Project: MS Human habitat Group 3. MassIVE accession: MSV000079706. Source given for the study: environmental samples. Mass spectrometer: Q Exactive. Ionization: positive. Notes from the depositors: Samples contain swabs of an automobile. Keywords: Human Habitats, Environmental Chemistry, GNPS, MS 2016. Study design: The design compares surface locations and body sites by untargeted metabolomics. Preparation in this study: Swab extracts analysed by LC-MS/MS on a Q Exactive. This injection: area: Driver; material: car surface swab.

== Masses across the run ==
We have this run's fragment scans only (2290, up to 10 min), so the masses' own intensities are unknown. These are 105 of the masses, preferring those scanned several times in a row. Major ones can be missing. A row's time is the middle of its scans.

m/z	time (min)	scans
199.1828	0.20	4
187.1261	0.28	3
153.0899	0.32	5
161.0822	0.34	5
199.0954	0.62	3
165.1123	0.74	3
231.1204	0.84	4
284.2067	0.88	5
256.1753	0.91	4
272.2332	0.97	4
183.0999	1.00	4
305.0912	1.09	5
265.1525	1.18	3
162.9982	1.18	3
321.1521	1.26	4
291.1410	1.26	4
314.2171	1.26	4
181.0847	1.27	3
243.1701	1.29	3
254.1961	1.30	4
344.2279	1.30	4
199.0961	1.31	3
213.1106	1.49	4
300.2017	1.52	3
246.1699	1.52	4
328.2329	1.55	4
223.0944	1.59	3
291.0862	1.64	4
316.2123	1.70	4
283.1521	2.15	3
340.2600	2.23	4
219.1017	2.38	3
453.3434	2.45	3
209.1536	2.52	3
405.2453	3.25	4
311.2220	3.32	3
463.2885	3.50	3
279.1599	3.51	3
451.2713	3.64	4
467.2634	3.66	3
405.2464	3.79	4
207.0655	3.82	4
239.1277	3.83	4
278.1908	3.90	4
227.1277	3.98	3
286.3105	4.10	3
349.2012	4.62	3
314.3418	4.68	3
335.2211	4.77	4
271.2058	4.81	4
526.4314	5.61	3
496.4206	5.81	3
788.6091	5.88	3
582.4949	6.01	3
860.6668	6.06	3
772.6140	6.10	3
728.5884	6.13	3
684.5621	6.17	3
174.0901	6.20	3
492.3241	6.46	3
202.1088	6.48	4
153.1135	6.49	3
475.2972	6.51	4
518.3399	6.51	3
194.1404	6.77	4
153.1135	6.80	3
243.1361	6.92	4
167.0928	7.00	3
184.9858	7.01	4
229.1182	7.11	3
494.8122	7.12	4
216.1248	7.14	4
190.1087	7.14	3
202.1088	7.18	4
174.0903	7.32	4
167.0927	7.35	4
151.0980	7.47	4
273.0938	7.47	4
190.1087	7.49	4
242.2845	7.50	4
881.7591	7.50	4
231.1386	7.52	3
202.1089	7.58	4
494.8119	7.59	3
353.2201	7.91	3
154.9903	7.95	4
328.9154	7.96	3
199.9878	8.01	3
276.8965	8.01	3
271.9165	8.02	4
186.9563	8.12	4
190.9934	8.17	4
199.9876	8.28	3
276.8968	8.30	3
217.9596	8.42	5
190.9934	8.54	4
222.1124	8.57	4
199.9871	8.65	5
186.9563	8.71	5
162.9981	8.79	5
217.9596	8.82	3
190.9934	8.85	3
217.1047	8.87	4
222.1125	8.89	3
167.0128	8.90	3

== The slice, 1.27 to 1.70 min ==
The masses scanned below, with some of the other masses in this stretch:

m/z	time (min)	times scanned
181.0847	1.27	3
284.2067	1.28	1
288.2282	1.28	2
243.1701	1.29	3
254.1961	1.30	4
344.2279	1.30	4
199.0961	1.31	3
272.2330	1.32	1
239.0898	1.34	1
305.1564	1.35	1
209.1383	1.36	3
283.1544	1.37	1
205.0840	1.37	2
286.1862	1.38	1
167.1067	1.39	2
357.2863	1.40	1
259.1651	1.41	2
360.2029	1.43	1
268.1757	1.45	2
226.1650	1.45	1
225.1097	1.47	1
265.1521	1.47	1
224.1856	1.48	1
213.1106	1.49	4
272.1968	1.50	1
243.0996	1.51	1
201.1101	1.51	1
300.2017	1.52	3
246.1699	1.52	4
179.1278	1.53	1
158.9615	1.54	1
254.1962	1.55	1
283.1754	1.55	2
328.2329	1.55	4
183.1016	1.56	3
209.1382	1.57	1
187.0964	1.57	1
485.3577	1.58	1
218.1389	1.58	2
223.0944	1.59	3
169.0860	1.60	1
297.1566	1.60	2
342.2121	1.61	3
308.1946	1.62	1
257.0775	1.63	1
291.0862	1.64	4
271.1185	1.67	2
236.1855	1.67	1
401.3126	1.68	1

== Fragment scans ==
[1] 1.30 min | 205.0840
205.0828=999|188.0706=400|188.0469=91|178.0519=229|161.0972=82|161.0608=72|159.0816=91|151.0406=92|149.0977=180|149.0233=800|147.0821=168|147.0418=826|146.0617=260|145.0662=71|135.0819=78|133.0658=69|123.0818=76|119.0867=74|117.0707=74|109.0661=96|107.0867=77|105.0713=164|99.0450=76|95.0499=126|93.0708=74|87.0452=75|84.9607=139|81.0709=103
Ion formula probably C10H14NaO3+. A better scan would help confirm this.

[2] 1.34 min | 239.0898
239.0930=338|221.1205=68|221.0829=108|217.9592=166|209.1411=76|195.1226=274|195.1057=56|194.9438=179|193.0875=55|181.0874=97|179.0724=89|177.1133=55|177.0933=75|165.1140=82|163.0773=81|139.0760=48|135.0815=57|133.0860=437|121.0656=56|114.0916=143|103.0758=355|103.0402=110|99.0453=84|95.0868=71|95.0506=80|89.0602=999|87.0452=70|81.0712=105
C10H16NaO5+; most likely C10H16O5 as [M+Na]+. No structure assigned. A better scan would help confirm this.
Peak assignments:
  139.0760 C8H11O2+
  135.0815 C9H11O+
  121.0656 C8H9O+
  103.0758 C5H11O2+
  89.0602 C4H9O2+

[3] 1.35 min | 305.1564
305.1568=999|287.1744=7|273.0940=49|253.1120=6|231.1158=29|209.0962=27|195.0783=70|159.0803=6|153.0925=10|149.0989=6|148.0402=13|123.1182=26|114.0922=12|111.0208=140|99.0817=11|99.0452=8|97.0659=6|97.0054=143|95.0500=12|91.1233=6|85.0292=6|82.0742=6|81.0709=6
[M+Na]+ of C12H26O7; best candidate, uncertain: Hexaethylene glycol, OCCOCCOCCOCCOCCOCCO. Another ion of the same compound would help confirm this.
Peak assignments:
  305.1568 precursor
  159.0803 C11H11O+
  95.0500 C6H7O+
  85.0292 C4H5O2+
  81.0709 C6H9+

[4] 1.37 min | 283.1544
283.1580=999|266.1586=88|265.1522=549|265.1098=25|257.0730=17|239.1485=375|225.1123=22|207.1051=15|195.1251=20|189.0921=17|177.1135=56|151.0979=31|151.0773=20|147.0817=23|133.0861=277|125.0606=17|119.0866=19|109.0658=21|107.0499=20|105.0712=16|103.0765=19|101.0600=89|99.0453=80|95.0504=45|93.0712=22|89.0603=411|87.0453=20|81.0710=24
By mass alone: 101.0600 C5H9O2+, 89.0603 C4H9O2+. Often a marker: 89.0603 (polyethylene glycol unit); isomers are possible. No confident formula. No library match.

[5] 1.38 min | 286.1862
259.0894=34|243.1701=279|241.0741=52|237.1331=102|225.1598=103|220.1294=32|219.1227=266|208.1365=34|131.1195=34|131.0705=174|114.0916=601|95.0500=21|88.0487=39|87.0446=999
Ion formula probably C11H28NO7+.
Peak assignments:
  237.1331 C10H21O6+
  219.1227 C10H19O5+
  131.0705 C6H11O3+
  87.0446 C4H7O2+

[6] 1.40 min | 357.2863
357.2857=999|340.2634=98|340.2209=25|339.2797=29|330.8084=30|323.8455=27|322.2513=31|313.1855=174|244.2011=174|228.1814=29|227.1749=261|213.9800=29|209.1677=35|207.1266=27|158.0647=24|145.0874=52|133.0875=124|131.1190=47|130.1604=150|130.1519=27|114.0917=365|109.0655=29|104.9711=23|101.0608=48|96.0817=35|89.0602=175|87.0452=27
C18H37N4O3+; most likely C18H36N4O3 as [M+H]+. No structure assigned.
Peak assignments:
  357.2857 precursor
  244.2011 C12H26N3O2+
  227.1749 C12H23N2O2+
  114.0917 C6H12NO+
  109.0655 C7H9O+
  96.0817 C6H10N+

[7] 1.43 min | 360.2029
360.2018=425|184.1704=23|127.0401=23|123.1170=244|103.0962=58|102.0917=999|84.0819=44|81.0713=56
C17H30NO7+; most likely C17H29NO7 as [M+H]+. No structure assigned.
Structure candidates for C17H29NO7 [M+H]+, most likely first:
  CC1(C)CC(OC(=O)CC(CC(=O)O)C(=O)O)CC(C)(C)N1CCO (in silico) 13%
  other 87%
Peak assignments:
  360.2018 precursor
  123.1170 C9H15+
  102.0917 C5H12NO+

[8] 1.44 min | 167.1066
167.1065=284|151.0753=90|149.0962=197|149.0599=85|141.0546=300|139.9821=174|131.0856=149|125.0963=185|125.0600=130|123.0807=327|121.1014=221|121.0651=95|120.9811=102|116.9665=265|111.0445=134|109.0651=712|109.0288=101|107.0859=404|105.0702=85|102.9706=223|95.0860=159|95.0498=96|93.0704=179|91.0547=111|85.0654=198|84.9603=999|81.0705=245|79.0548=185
C10H15O2+; most likely C10H14O2 as [M+H]+. No structure assigned.
Peak assignments:
  167.1065 precursor
  151.0753 C9H11O2+ loss of CH4
  149.0962 C10H13O+ loss of H2O
  131.0856 C10H11+ loss of 2 H2O
  125.0963 C8H13O+ loss of C2H2O
  125.0600 C7H9O2+ loss of C3H6
  123.0807 C8H11O+ loss of C2H4O
  121.1014 C9H13+ loss of CH2O2
  121.0651 C8H9O+ loss of C2H6O
  111.0445 C6H7O2+ loss of C4H8
  109.0651 C7H9O+ loss of C3H6O
  109.0288 C6H5O2+ loss of C4H10
  107.0859 C8H11+ loss of C2H4O2
  105.0702 C8H9+ loss of C2H6O2
  95.0860 C7H11+ loss of C3H4O2
  95.0498 C6H7O+ loss of C4H8O
  93.0704 C7H9+ loss of C3H6O2
  91.0547 C7H7+ loss of C3H8O2
  85.0654 C5H9O+ loss of C5H6O
  81.0705 C6H9+ loss of C4H6O2
  79.0548 C6H7+ loss of C4H8O2

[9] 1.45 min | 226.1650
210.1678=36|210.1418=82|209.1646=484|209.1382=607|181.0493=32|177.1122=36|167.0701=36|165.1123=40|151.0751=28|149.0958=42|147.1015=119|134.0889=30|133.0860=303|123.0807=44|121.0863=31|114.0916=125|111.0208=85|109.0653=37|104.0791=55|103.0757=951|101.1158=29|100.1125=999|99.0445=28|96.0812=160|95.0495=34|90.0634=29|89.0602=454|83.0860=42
Ion formula C9H24NO5+; adduct and structure open.
Peak assignments:
  209.1382 C9H21O5+ loss of NH3
  165.1123 C7H17O4+ loss of C2H7NO
  147.1015 C7H15O3+
  123.0807 C8H11O+
  103.0757 C5H11O2+
  89.0602 C4H9O2+
  83.0860 C6H11+

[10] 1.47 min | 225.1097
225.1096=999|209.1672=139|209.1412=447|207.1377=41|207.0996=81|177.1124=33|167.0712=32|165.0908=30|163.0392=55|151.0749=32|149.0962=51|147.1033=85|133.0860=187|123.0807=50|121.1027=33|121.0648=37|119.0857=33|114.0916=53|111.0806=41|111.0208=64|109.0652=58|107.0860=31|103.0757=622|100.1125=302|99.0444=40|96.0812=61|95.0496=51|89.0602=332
C10H18NaO4+; most likely C10H18O4 as [M+Na]+. No structure assigned.
Peak assignments:
  225.1096 precursor
  207.0996 C10H16NaO3+ loss of H2O
  177.1124 C8H17O4+ loss of C2HNa
  165.0908 C10H13O2+
  151.0749 C9H11O2+
  149.0962 C10H13O+
  123.0807 C8H11O+
  121.0648 C8H9O+
  119.0857 C9H11+
  111.0806 C7H11O+
  109.0652 C7H9O+
  107.0860 C8H11+
  103.0757 C5H11O2+
  99.0444 C5H7O2+
  95.0496 C6H7O+
  89.0602 C4H9O2+

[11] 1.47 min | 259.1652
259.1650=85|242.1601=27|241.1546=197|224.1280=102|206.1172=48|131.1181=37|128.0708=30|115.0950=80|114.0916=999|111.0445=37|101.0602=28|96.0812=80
C12H23N2O4+; most likely C12H22N2O4 as [M+H]+. No structure assigned. Likely class: Fatty Acyls.
Structure candidates for C12H22N2O4 [M+H]+, most likely first:
  NC(=O)CCCCCNC(=O)CCCCC(=O)O (in silico) 15%
  other 85%
Peak assignments:
  259.1650 precursor
  241.1546 C12H21N2O3+ loss of H2O
  224.1280 C12H18NO3+ loss of H2O + NH3
  206.1172 C12H16NO2+ loss of 2 H2O + NH3
  114.0916 C6H12NO+
  96.0812 C6H10N+

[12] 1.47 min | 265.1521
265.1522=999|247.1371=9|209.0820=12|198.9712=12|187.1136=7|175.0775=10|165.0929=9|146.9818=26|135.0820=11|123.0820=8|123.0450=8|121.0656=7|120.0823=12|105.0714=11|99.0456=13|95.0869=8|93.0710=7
Ion formula C12H22N2NaO3+; adduct and structure open. Another ion of the same compound would help confirm this.

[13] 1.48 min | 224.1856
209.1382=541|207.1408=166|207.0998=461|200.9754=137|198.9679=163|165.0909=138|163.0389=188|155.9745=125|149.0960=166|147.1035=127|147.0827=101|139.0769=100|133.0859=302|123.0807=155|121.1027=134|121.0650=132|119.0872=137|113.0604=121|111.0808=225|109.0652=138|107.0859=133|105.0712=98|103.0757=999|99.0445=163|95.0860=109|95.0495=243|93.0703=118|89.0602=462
Ion formula probably C10H26NO4+. The call may need more than this one scan.

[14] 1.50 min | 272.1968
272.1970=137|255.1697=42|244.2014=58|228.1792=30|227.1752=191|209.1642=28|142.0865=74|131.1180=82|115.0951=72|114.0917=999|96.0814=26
Ion formula C13H26N3O3+; adduct and structure open. Likely class: Carboxylic acids and derivatives.
Peak assignments:
  272.1970 precursor
  255.1697 C13H23N2O3+ loss of NH3
  244.2014 C12H26N3O2+ loss of CO
  227.1752 C12H23N2O2+ loss of CH3NO
  142.0865 C7H12NO2+
  131.1180 C6H15N2O+
  114.0917 C6H12NO+

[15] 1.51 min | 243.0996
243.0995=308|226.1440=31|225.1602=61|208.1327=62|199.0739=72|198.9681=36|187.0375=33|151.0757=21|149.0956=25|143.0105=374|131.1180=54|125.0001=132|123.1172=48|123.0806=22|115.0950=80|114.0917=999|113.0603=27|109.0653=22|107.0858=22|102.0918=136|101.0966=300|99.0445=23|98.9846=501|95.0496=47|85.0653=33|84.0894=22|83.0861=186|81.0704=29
Ion formula C8H20O6P+; adduct and structure open. Likely class: Organic phosphoric acids and derivatives.
Peak assignments:
  243.0995 precursor
  199.0739 C6H16O5P+ loss of C2H4O
  143.0105 C2H8O5P+
  125.0001 C2H6O4P+
  101.0966 C6H13O+
  98.9846 H4O4P+
  95.0496 C6H7O+
  83.0861 C6H11+

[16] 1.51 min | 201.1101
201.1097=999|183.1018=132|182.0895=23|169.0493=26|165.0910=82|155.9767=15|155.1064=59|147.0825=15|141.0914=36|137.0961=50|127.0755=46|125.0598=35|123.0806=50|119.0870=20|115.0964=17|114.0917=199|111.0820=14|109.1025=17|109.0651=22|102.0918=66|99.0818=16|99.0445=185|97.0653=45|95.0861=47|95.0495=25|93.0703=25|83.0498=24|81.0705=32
Ion formula C8H18NaO4+; adduct and structure open. Another ion of the same compound would help confirm this.

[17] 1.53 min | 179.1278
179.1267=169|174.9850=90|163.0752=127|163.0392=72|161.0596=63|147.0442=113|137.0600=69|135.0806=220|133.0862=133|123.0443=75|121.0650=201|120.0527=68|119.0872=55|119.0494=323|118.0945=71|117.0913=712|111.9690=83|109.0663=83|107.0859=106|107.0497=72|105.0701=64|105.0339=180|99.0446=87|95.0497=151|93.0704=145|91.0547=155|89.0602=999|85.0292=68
Tentatively 2-[2-(2-Ethoxyethoxy)ethoxy]ethanol, CCOCCOCCOCCO or a related isomer (C8H18O4, [M+H]+). Likely class: Organooxygen compounds.
Structure candidates for C8H18O4 [M+H]+, most likely first:
  2-[2-(2-Ethoxyethoxy)ethoxy]ethanol, CCOCCOCCOCCO 26%
  other 74%
Peak assignments:
  179.1267 precursor
  117.0913 C6H13O2+ loss of C2H6O2
  107.0859 C8H11+
  99.0446 C5H7O2+
  95.0497 C6H7O+
  93.0704 C7H9+
  91.0547 C7H7+
  89.0602 C4H9O2+ loss of C4H10O2
  85.0292 C4H5O2+

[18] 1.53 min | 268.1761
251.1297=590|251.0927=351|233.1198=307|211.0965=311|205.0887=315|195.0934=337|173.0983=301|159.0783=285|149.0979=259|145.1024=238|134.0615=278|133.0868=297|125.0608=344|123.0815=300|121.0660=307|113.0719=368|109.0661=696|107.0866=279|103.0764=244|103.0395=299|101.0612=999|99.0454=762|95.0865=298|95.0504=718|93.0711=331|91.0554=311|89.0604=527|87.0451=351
Ion formula probably C11H26NO6+. A better scan would help confirm this.

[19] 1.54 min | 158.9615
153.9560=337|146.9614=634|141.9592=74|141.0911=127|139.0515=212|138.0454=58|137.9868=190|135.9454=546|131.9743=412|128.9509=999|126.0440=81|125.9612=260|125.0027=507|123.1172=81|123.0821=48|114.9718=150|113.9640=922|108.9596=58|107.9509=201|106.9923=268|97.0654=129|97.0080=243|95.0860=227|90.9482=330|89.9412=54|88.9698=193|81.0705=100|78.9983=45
Likely salt cluster ion.

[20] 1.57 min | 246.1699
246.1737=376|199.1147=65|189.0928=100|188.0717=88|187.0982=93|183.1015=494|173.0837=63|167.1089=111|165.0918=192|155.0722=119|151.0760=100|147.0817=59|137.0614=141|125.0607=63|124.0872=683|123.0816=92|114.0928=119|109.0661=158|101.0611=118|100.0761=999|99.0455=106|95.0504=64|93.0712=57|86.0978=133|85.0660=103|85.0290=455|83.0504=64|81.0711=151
Ion formula C12H24NO4+; adduct and structure open. A better scan would help confirm this.
Peak assignments:
  183.1015 C10H15O3+
  165.0918 C10H13O2+
  151.0760 C9H11O2+
  125.0607 C7H9O2+
  100.0761 C5H10NO+
  85.0290 C4H5O2+

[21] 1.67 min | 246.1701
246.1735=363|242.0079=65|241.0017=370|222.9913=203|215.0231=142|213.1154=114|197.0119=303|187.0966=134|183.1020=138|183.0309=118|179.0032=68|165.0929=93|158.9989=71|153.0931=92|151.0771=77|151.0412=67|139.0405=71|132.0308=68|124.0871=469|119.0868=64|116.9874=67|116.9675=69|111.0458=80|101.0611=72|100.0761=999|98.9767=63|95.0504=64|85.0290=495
Ion formula C12H24NO4+; adduct and structure open.
Peak assignments:
  187.0966 C9H15O4+ loss of C3H9N
  183.1020 C10H15O3+
  100.0761 C5H10NO+
  85.0290 C4H5O2+

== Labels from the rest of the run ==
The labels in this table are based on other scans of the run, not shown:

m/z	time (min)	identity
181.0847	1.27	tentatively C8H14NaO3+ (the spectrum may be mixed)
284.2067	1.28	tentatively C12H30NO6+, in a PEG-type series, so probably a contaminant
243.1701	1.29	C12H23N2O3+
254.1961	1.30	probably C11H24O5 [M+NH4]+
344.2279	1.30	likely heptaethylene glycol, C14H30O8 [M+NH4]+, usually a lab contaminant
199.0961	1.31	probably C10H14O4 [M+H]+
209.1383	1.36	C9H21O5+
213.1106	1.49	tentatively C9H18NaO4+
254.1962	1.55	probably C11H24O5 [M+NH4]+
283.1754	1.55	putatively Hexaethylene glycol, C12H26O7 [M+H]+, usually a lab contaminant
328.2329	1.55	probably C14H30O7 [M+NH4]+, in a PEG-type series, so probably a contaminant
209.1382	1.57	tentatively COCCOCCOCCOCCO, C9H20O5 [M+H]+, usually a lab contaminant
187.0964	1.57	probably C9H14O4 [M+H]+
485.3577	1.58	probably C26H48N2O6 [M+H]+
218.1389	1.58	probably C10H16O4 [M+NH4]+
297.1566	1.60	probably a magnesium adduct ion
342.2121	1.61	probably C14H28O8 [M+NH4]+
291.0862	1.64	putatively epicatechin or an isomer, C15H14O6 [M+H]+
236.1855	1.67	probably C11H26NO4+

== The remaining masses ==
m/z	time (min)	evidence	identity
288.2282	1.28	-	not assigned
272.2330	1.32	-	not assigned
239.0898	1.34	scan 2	probably C10H16O5 [M+Na]+
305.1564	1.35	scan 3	tentatively Hexaethylene glycol, C12H26O7 [M+Na]+, usually a lab contaminant
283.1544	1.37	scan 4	not assigned
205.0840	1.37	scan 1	tentatively C10H14NaO3+
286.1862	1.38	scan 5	tentatively C11H28NO7+
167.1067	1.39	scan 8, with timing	probably [M+H-2H2O]+ of the molecule that gives 225.1097 (C10H18O4)
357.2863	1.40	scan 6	probably C18H36N4O3 [M+H]+
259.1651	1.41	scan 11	probably C12H22N2O4 [M+H]+
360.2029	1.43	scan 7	probably C17H29NO7 [M+H]+
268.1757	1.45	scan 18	tentatively C11H26NO6+
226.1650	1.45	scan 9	C9H24NO5+
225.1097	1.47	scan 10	probably C10H18O4 [M+Na]+
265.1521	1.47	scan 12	probably C12H22N2NaO3+
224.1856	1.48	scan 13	tentatively C10H26NO4+
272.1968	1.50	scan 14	C13H26N3O3+
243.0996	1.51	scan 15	C8H20O6P+
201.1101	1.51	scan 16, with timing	probably [M+Na]+ of the molecule that gives 179.1278 (tentatively 2-[2-(2-Ethoxyethoxy)ethoxy]ethanol or an isomer), usually a lab contaminant
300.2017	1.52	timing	probably [M+NH4]+ of the molecule that gives 283.1754 (putatively Hexaethylene glycol), usually a lab contaminant
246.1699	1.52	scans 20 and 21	probably C12H24NO4+
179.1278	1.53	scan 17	tentatively 2-[2-(2-Ethoxyethoxy)ethoxy]ethanol or an isomer, C8H18O4 [M+H]+, usually a lab contaminant
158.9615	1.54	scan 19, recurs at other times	probably a salt cluster ion (perhaps background, or a peak's tail)
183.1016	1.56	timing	probably [M+H-H2O]+ of the molecule that gives 218.1389 (C10H16O4)
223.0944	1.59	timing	probably [M+Na]+ of the molecule that gives 218.1389 (C10H16O4)
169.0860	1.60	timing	probably [M+H-H2O]+ of the molecule that gives 187.0964 (C9H14O4)
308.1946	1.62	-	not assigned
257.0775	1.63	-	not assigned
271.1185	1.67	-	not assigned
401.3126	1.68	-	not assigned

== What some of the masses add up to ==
- At 1.47 min, 2 masses probably come from one molecule, C10H18O4: 225.1097 [M+Na]+ and 167.1067 [M+H-2H2O]+.
- At 1.53 min, 2 masses probably come from one molecule, tentatively 2-[2-(2-Ethoxyethoxy)ethoxy]ethanol or an isomer (C8H18O4), usually a lab contaminant: 179.1278 [M+H]+ and 201.1101 [M+Na]+.
- At 1.55 min, 2 masses probably come from one molecule, putatively Hexaethylene glycol (C12H26O7), usually a lab contaminant: 283.1754 [M+H]+ and 300.2017 [M+NH4]+.
- At 1.57 min, 2 masses probably come from one molecule, C9H14O4: 187.0964 [M+H]+ and 169.0860 [M+H-H2O]+.
- At 1.58 min, 3 masses probably come from one molecule, C10H16O4: 218.1389 [M+NH4]+, 223.0944 [M+Na]+ and 183.1016 [M+H-H2O]+.